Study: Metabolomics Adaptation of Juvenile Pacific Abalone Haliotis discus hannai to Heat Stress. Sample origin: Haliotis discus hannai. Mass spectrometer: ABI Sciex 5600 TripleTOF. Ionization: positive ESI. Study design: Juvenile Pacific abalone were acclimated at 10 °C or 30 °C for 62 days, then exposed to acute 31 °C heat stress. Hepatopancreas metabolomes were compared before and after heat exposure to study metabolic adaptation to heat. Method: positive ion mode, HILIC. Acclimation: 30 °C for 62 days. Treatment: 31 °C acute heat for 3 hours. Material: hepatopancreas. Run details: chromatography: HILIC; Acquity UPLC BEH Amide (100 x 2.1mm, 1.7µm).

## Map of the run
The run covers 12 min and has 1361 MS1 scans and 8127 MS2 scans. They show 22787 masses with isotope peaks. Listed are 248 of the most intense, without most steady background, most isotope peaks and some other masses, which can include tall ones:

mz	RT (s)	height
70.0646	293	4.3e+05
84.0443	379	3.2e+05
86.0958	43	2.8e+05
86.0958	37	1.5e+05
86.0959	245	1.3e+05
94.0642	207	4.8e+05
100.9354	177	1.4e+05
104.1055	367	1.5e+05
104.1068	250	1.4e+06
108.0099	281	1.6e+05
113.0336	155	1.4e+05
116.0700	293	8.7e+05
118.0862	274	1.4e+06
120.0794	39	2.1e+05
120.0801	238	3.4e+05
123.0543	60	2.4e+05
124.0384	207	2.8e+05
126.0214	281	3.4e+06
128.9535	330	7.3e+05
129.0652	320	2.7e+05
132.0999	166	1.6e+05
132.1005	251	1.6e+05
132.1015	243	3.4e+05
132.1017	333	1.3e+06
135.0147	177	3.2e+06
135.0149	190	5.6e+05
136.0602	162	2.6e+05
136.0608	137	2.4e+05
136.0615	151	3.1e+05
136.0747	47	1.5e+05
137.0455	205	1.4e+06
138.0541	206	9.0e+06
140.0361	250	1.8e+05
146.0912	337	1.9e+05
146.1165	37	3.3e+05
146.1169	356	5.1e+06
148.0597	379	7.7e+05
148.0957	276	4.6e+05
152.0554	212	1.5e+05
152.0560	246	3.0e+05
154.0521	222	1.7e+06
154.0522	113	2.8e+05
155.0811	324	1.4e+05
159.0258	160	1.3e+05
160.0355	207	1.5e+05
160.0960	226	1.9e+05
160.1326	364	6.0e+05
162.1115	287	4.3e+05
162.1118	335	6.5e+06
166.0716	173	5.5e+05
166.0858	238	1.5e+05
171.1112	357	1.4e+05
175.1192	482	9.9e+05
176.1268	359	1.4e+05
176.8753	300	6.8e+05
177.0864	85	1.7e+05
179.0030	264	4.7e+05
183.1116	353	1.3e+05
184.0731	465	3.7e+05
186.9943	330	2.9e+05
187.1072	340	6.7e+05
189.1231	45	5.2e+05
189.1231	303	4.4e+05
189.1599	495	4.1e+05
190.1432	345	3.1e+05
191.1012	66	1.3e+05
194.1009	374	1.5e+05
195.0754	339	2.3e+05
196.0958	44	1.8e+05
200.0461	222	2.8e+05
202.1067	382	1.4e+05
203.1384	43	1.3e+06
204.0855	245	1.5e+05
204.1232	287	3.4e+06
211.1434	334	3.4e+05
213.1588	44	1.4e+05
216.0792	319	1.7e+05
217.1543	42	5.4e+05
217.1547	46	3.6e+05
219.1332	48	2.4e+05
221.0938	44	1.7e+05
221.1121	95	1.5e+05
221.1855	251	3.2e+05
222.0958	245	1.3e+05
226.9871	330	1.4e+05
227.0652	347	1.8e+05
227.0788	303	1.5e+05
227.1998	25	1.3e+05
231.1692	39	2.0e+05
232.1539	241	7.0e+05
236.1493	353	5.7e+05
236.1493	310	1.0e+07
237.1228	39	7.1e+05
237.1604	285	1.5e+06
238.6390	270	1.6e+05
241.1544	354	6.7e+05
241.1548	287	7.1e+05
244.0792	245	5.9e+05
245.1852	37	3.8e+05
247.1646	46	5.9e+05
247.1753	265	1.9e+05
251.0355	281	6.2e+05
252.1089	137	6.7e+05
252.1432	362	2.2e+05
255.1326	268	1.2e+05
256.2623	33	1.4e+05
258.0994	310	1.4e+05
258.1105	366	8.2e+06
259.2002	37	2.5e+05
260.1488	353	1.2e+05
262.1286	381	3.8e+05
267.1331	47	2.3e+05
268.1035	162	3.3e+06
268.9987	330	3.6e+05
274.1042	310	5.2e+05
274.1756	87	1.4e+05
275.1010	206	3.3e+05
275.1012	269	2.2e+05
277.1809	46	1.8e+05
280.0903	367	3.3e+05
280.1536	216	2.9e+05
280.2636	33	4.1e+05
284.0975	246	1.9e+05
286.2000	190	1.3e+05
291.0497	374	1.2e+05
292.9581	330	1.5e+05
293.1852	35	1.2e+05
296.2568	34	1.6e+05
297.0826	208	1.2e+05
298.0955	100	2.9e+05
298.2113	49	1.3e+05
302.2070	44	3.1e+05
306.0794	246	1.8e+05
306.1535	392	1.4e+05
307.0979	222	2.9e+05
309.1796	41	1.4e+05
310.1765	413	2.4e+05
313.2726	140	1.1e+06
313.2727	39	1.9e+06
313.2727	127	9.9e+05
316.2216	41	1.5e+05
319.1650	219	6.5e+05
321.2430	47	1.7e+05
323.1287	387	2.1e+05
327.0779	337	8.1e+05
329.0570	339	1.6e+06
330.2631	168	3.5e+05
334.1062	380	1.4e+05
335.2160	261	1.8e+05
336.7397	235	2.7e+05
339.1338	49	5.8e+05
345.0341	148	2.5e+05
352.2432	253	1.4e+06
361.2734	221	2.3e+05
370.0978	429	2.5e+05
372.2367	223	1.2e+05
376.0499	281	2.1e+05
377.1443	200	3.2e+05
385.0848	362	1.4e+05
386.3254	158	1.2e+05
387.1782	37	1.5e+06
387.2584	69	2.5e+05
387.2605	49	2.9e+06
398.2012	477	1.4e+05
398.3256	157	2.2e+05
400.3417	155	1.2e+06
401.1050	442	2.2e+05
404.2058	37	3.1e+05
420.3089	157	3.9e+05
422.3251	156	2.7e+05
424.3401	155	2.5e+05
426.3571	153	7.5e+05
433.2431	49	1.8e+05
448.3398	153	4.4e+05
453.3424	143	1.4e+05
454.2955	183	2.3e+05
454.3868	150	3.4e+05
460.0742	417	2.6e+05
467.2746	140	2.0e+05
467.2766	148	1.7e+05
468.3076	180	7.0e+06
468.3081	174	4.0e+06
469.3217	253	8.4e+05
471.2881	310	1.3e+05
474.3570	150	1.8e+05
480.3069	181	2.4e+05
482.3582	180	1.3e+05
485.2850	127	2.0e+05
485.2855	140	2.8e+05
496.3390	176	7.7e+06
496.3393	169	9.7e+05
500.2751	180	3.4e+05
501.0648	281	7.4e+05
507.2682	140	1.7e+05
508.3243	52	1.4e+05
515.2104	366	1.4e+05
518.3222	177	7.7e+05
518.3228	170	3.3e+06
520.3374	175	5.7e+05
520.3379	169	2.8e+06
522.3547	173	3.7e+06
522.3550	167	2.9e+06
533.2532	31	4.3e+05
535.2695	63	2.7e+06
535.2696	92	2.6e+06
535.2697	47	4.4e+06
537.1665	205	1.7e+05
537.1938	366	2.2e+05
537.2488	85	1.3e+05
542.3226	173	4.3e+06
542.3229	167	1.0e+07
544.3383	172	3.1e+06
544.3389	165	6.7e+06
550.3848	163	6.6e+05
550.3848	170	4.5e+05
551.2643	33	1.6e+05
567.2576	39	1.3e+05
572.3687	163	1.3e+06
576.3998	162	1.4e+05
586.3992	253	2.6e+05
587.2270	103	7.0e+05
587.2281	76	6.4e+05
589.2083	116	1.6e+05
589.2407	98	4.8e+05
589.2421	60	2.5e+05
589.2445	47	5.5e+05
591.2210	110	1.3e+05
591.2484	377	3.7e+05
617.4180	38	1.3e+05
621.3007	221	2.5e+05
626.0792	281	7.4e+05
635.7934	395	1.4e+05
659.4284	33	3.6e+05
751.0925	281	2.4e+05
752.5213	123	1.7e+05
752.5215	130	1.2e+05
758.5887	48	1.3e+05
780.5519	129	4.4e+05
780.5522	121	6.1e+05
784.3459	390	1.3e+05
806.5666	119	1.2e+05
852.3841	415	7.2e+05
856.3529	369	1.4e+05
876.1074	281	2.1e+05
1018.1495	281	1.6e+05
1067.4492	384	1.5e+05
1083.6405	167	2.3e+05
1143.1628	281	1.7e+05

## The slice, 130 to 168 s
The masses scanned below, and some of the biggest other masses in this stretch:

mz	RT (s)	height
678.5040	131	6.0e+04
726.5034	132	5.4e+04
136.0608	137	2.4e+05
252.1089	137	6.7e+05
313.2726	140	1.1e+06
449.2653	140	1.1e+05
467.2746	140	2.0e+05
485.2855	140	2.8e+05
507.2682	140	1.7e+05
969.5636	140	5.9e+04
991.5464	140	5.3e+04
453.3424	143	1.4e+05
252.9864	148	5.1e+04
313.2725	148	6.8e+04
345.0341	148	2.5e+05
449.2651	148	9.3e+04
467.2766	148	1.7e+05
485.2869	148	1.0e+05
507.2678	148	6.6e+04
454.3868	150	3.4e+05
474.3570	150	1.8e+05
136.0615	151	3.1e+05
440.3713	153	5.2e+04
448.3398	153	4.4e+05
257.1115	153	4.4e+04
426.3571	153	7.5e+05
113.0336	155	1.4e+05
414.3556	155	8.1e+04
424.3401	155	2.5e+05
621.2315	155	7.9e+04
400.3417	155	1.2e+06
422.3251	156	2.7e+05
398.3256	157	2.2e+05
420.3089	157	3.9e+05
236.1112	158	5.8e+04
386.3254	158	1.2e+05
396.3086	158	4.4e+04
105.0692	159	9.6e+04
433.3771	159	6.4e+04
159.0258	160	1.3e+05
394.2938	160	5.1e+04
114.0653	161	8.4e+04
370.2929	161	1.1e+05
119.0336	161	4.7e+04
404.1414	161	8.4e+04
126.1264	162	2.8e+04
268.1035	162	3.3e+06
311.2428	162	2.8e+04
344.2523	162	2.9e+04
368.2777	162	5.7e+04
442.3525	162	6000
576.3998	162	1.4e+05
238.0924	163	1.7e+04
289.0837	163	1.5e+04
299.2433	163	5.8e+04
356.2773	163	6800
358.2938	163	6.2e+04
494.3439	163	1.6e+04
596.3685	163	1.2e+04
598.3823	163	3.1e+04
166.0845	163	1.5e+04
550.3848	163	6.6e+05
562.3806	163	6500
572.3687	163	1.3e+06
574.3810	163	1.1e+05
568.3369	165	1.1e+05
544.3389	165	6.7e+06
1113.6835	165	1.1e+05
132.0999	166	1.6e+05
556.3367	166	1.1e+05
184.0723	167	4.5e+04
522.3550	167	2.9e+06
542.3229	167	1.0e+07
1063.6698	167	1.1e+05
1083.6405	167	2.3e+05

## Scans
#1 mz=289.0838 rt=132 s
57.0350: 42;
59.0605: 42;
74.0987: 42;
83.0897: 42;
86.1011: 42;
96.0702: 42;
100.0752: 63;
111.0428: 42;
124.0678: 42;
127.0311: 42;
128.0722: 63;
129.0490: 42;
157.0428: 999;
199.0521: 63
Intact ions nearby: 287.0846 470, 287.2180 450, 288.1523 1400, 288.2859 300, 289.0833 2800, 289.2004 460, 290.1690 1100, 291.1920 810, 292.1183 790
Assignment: Tentative composition C11H17N2O5S+. Confidence 0.61. Class: Pyrimidine nucleosides.
Candidates for C11H16N2O5S [M+H]+, with the chance of each:
CCc1cn(C2OC(CO)C(O)C2O)c(=O)[nH]c1=S: 0.20
CCc1cn(C2OC(CO)C(O)C2O)c(=S)[nH]c1=O: 0.17
CSc1nc(=O)c(C)cn1C1OC(CO)C(O)C1O: 0.03
not listed: 0.60
Peak assignments:
57.0350 C3H5O+
59.0605 C2H7N2+
100.0752 C5H10NO+
128.0722 C6H10NO2+
129.0490 C5H9N2S+
157.0428 C6H9N2OS+
199.0521 C11H7N2O2+

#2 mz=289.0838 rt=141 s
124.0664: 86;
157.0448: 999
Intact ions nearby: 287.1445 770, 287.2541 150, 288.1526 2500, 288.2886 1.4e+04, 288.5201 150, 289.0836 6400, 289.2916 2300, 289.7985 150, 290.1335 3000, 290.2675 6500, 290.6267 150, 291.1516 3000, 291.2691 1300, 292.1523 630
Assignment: Ion C11H17N2O5S+, likely [M+H]+ of C11H16N2O5S; structure open. Confidence 0.80. Class: Pyrimidine nucleosides.
Candidates for C11H16N2O5S [M+H]+, with the chance of each:
CCc1cn(C2OC(CO)C(O)C2O)c(=O)[nH]c1=S: 0.20
CCc1cn(C2OC(CO)C(O)C2O)c(=S)[nH]c1=O: 0.17
CSc1nc(=O)c(C)cn1C1OC(CO)C(O)C1O: 0.04
CSc1nc(=O)n(C2OC(CO)C(O)C2O)cc1C: 0.04
not listed: 0.55
Peak assignments:
157.0448 C6H9N2OS+

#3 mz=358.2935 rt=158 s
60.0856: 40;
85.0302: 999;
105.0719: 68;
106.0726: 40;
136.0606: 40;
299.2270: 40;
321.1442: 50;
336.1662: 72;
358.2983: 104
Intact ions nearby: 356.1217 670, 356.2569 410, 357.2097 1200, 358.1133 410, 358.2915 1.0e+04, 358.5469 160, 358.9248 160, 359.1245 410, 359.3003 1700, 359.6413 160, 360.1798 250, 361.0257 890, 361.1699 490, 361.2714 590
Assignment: Composition C20H40NO4+; not identified further. Confidence 1.00. Class: Fatty Acyls.
Peak assignments:
85.0302 C4H5O2+
105.0719 C8H9+
136.0606 C4H10NO4+
299.2270 C17H31O4+ (loss of C3H9N)
358.2983 C20H40NO4+ (precursor)

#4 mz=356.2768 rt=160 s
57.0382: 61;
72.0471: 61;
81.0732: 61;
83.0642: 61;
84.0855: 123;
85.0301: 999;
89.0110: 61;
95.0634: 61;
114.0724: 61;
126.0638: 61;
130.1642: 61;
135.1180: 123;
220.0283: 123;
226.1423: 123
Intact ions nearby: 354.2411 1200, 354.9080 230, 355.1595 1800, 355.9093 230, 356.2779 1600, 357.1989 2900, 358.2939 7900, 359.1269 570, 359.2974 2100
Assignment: Tentative composition C20H38NO4+. Confidence 0.61.
Peak assignments:
85.0301 C4H5O2+
135.1180 C10H15+

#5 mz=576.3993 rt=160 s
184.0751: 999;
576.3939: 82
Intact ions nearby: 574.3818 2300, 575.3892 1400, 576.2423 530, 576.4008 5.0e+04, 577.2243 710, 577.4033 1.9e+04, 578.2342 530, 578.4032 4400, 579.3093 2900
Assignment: Probably LPC 22:2 or its isomer PC O-22:2, C30H58NO7P, as [M+H]+. Confidence 0.72.
Peak assignments:
184.0751 C5H15NO4P+

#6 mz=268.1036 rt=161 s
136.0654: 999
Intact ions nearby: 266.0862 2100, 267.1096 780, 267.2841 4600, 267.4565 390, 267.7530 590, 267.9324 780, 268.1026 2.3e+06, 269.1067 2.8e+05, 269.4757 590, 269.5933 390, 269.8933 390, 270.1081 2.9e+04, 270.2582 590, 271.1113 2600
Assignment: Likely Adenosine, Nc1ncnc2c1ncn2C1OC(CO)C(O)C1O (C10H13N5O4, [M+H]+). Confidence 0.84.
Candidates for C10H13N5O4 [M+H]+, with the chance of each:
Adenosine, Nc1ncnc2c1ncn2C1OC(CO)C(O)C1O: 0.84
not listed: 0.16

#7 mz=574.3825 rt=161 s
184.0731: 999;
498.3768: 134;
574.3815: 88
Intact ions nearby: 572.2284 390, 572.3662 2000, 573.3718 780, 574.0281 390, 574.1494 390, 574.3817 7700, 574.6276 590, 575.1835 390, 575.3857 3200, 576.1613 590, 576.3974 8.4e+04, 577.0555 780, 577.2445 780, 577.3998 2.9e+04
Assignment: Ion C30H57NO7P+, likely [M+H]+ of C30H56NO7P; structure open. Confidence 0.96. Class: Glycerophospholipids.
Peak assignments:
184.0731 C5H15NO4P+
498.3768 C28H53NO4P+ (loss of C2H4O3)

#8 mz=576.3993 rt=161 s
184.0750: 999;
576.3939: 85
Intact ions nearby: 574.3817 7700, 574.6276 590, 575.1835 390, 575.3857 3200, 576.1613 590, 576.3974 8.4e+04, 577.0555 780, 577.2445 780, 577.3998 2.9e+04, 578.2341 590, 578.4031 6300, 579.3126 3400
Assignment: Probably LPC 22:2 or its isomer PC O-22:2, C30H58NO7P, as [M+H]+. Confidence 0.72.
Peak assignments:
184.0750 C5H15NO4P+

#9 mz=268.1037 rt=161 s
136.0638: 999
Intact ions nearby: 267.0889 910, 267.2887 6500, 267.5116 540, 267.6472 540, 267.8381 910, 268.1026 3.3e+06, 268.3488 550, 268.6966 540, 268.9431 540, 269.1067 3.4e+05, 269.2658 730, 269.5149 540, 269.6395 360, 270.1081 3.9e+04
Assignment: [M+H]+ of C10H13N5O4; best candidate, uncertain: Adenosine, Nc1ncnc2c1ncn2C1OC(CO)C(O)C1O. Confidence 0.54.
Candidates for C10H13N5O4 [M+H]+, with the chance of each:
Adenosine, Nc1ncnc2c1ncn2C1OC(CO)C(O)C1O: 0.54
not listed: 0.46
Peak assignments:
136.0638 C5H6N5+

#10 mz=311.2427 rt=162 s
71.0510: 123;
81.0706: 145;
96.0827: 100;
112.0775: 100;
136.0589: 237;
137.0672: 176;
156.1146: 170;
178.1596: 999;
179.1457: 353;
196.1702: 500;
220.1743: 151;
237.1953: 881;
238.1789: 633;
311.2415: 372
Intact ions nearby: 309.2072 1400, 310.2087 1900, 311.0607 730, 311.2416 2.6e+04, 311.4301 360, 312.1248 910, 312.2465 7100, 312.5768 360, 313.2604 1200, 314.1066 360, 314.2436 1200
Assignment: Small ions: 96.0827 C6H10N+, 81.0706 C6H9+, 71.0510 C4H7O+.

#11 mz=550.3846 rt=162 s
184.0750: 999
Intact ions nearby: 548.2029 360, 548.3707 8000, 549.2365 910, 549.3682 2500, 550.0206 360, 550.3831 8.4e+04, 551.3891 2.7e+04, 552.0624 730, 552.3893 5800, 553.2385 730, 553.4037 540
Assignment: Lipid LPC 20:1 (C28H56NO7P, [M+H]+); chains and positions are not fixed. Confidence 0.91.
Peak assignments:
184.0750 C5H15NO4P+

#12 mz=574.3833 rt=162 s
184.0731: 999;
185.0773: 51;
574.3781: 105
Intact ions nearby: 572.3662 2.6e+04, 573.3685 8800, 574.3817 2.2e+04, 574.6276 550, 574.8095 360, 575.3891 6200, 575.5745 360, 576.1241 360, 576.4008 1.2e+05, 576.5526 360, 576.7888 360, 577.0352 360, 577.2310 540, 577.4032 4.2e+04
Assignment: Composition C30H57NO7P+; not identified further. Confidence 0.98. Class: Glycerophospholipids.
Peak assignments:
184.0731 C5H15NO4P+

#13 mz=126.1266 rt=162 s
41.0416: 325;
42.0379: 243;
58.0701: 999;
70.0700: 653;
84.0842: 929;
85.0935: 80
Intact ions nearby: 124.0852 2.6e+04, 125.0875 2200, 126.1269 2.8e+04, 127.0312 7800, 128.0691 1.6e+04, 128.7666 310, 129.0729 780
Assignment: Tentative composition C8H16N+. The call may need more than this one scan. Some main peaks are unassigned, so the spectrum may be mixed.

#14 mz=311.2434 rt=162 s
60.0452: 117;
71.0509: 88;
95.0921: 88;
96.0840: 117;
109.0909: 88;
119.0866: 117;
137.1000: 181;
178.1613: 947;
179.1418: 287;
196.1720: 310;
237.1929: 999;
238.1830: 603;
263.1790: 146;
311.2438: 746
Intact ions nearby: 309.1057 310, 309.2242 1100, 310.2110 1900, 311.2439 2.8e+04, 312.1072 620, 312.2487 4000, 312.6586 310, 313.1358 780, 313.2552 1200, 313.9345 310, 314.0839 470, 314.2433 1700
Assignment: Small ions: 71.0509 C4H7O+, 60.0452 C2H6NO+.

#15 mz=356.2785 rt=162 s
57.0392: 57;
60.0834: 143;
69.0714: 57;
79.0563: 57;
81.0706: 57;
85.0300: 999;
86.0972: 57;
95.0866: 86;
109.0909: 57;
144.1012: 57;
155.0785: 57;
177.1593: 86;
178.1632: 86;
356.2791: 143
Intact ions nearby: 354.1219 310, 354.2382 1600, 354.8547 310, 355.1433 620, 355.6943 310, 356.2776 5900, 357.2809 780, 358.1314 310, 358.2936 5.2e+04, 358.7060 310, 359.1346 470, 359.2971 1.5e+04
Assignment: Composition C20H38NO4+; not identified further. Confidence 0.93. Class: Fatty Acyls.
Peak assignments:
69.0714 C5H9+
79.0563 C6H7+
81.0706 C6H9+
85.0300 C4H5O2+
86.0972 C5H12N+
95.0866 C7H11+
356.2791 C20H38NO4+ (precursor)

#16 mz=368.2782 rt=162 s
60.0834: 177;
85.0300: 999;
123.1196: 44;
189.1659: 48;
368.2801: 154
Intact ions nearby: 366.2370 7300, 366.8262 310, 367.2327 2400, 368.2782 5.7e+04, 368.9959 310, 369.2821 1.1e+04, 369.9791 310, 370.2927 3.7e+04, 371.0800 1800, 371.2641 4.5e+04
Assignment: Composition C21H38NO4+; not identified further. Confidence 1.00. Class: Fatty Acyls.
Peak assignments:
85.0300 C4H5O2+
189.1659 C14H21+
368.2801 C21H38NO4+ (precursor)

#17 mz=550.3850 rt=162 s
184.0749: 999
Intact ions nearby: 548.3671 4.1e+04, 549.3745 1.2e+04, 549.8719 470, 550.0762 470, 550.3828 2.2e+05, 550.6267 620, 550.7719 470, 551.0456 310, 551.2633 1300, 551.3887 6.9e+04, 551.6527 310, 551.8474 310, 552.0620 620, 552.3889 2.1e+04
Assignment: Lipid LPC 20:1 (C28H56NO7P, [M+H]+); chains and positions are not fixed. Confidence 0.91.
Peak assignments:
184.0749 C5H15NO4P+

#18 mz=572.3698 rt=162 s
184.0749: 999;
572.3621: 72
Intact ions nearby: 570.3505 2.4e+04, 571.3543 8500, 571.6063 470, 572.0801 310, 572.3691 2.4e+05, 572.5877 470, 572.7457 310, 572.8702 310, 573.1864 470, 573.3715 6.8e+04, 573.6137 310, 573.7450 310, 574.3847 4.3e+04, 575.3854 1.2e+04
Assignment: Comes out with scan 11, and together they fit one molecule, C28H56NO7P, as [M+H]+ there and [M+Na]+ here. The ion is then C28H56NNaO7P+.

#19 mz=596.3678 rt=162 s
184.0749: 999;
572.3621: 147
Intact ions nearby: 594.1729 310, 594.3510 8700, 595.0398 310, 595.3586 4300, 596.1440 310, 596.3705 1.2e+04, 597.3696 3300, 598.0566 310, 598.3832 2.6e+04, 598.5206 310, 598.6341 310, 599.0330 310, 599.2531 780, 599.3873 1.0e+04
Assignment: Composition C30H56NNaO7P+; not identified further. Confidence 0.96. Class: Glycerophospholipids. Another ion of the same compound would help confirm this.

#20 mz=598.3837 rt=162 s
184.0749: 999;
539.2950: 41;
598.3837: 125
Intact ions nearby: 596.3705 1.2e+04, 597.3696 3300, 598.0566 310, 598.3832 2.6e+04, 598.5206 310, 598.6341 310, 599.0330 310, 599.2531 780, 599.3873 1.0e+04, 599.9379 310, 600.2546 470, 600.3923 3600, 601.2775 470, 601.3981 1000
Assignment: Comes out with scan 5, and the two masses fit one molecule, C30H58NO7P, as [M+H]+ there and [M+Na]+ here. The ion is then C30H58NNaO7P+.

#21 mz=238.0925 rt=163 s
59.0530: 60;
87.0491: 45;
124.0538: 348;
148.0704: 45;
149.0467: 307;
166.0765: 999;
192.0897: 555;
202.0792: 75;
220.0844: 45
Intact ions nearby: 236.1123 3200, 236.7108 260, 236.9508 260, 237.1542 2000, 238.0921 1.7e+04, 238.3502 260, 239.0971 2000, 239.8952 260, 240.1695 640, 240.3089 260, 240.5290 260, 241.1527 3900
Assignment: Ion C9H12N5O3+, likely [M+H]+ of C9H11N5O3; structure open. Confidence 0.90.
Peak assignments:
149.0467 C6H5N4O+ (loss of C3H7NO2)
192.0897 C8H10N5O+ (loss of CH2O2)
220.0844 C9H10N5O2+ (loss of H2O)

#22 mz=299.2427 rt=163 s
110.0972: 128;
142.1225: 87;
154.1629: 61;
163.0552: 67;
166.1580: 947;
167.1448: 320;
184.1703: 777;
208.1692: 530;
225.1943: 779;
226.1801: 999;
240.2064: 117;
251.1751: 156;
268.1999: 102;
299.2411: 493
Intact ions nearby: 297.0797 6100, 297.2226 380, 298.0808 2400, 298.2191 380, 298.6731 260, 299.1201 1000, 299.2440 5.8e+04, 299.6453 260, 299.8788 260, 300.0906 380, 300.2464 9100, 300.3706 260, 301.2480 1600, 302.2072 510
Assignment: Not annotated.

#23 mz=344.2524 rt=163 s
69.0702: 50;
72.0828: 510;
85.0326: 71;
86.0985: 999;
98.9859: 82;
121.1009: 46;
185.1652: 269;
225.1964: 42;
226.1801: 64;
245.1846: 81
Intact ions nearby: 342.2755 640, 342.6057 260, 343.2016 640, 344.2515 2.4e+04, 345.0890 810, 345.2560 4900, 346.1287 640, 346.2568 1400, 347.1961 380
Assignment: Ion C17H34N3O4+, likely [M+H]+ of C17H33N3O4; structure open. Confidence 0.92.
Candidates for C17H33N3O4 [M+H]+, with the chance of each:
Val-Ile-Ile, CCC(C)C(NC(=O)C(NC(=O)C(N)C(C)C)C(C)CC)C(=O)O: 0.06
Val-Ile-Leu, CCC(C)C(NC(=O)C(N)C(C)C)C(=O)NC(CC(C)C)C(=O)O: 0.04
Val-Leu-Ile, CCC(C)C(NC(=O)C(CC(C)C)NC(=O)C(N)C(C)C)C(=O)O: 0.03
not listed: 0.87
Peak assignments:
69.0702 C5H9+
72.0828 C4H10N+
86.0985 C5H12N+
121.1009 C9H13+
185.1652 C10H21N2O+
225.1964 C13H25N2O+
226.1801 C13H24NO2+

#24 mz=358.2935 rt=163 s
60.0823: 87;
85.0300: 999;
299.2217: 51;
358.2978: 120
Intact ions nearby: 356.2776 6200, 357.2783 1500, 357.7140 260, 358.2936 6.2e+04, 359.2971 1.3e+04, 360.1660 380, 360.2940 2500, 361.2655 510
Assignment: [M+H]+ of CAR 13:0, C20H39NO4 (rule-based lipid annotation). Branching and the place of the chain on the backbone are not determined.
Peak assignments:
60.0823 C3H10N+
85.0300 C4H5O2+
299.2217 C17H31O4+ (loss of C3H9N)
358.2978 C20H40NO4+ (precursor)

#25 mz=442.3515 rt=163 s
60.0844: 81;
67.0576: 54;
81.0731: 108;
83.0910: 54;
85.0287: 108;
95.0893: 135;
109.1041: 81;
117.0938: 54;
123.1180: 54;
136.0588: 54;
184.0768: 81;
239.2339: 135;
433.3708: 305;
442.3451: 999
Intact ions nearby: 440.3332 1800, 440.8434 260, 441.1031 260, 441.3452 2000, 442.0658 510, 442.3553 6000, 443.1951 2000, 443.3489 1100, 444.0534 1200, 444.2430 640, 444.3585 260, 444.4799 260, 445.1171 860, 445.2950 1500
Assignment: Small ions: 123.1180 C9H15+.

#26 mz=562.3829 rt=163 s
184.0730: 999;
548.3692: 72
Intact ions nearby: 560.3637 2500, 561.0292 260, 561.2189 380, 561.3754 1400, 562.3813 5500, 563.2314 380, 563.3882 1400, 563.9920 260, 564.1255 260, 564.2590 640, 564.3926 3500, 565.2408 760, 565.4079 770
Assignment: Ion C29H57NO7P+, likely [M+H]+ of C29H56NO7P; structure open. Confidence 0.91. Class: Glycerophospholipids.
Peak assignments:
184.0730 C5H15NO4P+

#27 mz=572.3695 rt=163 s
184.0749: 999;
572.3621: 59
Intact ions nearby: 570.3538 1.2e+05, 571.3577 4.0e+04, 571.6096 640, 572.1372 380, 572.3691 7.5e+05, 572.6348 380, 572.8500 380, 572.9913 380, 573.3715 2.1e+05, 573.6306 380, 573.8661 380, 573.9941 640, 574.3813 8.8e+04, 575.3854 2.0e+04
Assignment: Appears at about the same time as scan 11, and together they fit one molecule, C28H56NO7P, as [M+H]+ there and [M+Na]+ here. The ion is then C28H56NNaO7P+.

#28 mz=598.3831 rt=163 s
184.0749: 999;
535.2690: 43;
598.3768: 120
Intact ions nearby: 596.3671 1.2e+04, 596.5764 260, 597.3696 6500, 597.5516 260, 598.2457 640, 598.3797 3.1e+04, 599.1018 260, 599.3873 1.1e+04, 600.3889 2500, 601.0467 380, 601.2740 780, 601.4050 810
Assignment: Comes out with scan 5, and together they fit one molecule, C30H58NO7P, as [M+H]+ there and [M+Na]+ here. That would make the ion C30H58NNaO7P+.

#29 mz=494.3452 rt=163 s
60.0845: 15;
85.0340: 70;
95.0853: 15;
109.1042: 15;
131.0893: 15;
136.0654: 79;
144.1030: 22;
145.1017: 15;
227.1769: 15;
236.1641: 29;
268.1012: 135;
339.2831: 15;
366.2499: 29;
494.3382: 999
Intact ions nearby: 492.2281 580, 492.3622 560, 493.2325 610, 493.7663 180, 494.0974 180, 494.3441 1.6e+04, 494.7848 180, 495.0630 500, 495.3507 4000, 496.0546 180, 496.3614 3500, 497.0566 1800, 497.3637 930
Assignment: Not annotated.

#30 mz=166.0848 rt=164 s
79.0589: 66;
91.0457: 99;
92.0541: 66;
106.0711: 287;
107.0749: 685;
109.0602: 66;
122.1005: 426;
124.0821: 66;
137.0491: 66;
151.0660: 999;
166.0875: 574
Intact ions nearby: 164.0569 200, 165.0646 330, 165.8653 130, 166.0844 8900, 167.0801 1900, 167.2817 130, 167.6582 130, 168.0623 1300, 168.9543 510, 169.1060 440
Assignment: Ion C9H12NO2+, likely [M+H]+ of C9H11NO2; structure open. Some main peaks are unassigned, so the spectrum may be mixed.

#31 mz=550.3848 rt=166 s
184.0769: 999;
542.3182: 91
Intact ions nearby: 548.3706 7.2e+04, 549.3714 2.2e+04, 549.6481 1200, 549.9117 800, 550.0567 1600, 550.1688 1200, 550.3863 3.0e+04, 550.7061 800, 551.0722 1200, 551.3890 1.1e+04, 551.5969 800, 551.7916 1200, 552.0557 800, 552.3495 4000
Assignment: Probably LPC 20:1 or its isomer PC O-20:1, C28H56NO7P, as [M+H]+. Confidence 0.72.
Peak assignments:
184.0769 C12H10NO+

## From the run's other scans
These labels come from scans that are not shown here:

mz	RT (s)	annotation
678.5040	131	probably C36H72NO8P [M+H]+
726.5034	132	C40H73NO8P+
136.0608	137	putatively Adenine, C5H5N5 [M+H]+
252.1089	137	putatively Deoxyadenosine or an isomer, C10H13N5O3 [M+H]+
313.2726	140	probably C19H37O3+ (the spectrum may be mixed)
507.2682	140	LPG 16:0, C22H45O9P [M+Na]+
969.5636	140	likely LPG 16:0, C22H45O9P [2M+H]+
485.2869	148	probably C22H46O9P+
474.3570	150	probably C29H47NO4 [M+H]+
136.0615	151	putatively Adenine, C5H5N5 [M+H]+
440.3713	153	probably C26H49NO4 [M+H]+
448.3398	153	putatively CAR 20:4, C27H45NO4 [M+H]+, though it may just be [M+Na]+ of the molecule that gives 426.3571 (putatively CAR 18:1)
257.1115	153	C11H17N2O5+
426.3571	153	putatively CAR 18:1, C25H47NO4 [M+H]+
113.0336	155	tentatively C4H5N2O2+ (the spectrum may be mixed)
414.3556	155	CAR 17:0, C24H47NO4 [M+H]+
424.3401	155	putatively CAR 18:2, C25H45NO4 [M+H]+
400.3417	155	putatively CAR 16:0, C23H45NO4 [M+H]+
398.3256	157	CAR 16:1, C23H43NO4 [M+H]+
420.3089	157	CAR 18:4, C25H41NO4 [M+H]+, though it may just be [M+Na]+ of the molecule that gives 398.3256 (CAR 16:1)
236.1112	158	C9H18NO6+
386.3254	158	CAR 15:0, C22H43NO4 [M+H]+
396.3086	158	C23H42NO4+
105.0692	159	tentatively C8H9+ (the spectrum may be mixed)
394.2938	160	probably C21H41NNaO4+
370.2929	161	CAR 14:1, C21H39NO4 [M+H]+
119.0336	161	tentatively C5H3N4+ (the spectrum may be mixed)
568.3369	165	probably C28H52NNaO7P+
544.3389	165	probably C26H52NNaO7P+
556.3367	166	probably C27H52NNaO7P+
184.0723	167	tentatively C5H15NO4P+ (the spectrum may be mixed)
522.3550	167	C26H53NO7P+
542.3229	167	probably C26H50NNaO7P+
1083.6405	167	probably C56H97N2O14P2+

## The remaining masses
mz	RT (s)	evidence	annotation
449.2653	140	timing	probably [M+H-2H2O]+ of the molecule that gives 969.5636 (likely LPG 16:0)
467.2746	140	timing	probably [M+H-H2O]+ of the molecule that gives 969.5636 (likely LPG 16:0)
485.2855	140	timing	probably [M+H]+ of the molecule that gives 507.2682 (LPG 16:0)
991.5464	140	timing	probably [2M+Na]+ of the molecule that gives 507.2682 (LPG 16:0)
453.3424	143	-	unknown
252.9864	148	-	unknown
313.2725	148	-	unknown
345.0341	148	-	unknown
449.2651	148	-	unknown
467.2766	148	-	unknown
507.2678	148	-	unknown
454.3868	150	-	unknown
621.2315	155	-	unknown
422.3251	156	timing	probably [M+Na]+ of the molecule that gives 400.3417 (putatively CAR 16:0)
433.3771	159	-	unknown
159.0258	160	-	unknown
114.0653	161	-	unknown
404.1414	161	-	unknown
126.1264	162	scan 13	tentatively C8H16N+ (the spectrum may be mixed)
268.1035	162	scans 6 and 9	likely Adenosine, C10H13N5O4 [M+H]+
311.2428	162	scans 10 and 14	unknown
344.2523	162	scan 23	probably C17H33N3O4 [M+H]+
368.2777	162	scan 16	C21H38NO4+
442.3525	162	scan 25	unknown
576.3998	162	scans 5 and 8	likely LPC 22:2 or its isomer PC O-22:2, C30H58NO7P [M+H]+
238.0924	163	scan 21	probably C9H11N5O3 [M+H]+
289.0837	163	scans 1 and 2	probably C11H16N2O5S [M+H]+
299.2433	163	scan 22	unknown
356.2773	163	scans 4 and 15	tentatively C20H38NO4+
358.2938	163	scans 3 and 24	CAR 13:0, C20H39NO4 [M+H]+
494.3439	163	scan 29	unknown
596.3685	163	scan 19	probably C30H56NNaO7P+
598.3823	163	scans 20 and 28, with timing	probably [M+Na]+ of the molecule that gives 576.3998 (likely LPC 22:2 or its isomer PC O-22:2)
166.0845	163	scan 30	probably C9H11NO2 [M+H]+ (the spectrum may be mixed)
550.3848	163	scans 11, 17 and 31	LPC 20:1, C28H56NO7P [M+H]+
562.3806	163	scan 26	probably C29H56NO7P [M+H]+
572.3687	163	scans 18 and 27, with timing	probably [M+Na]+ of the molecule that gives 550.3848 (LPC 20:1)
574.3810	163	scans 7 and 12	probably C30H56NO7P [M+H]+
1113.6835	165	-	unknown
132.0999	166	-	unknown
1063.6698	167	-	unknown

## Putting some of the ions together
- At 140 s, 3 masses probably come from one molecule, LPG 16:0 (C22H45O9P): 507.2682 [M+Na]+, 485.2855 [M+H]+ and 991.5464 [2M+Na]+.
- At 140 s, 3 masses probably come from one molecule, likely LPG 16:0 (C22H45O9P): 969.5636 [2M+H]+, 467.2746 [M+H-H2O]+ and 449.2653 [M+H-2H2O]+.
- At 155 s, 2 masses probably come from one molecule, putatively CAR 16:0 (C23H45NO4): 400.3417 [M+H]+ and 422.3251 [M+Na]+.
- At 162 s, 2 masses probably come from one molecule, likely LPC 22:2 or its isomer PC O-22:2 (C30H58NO7P): 576.3998 [M+H]+ and 598.3823 [M+Na]+.
- At 163 s, 2 masses probably come from one molecule, LPC 20:1 (C28H56NO7P): 550.3848 [M+H]+ and 572.3687 [M+Na]+.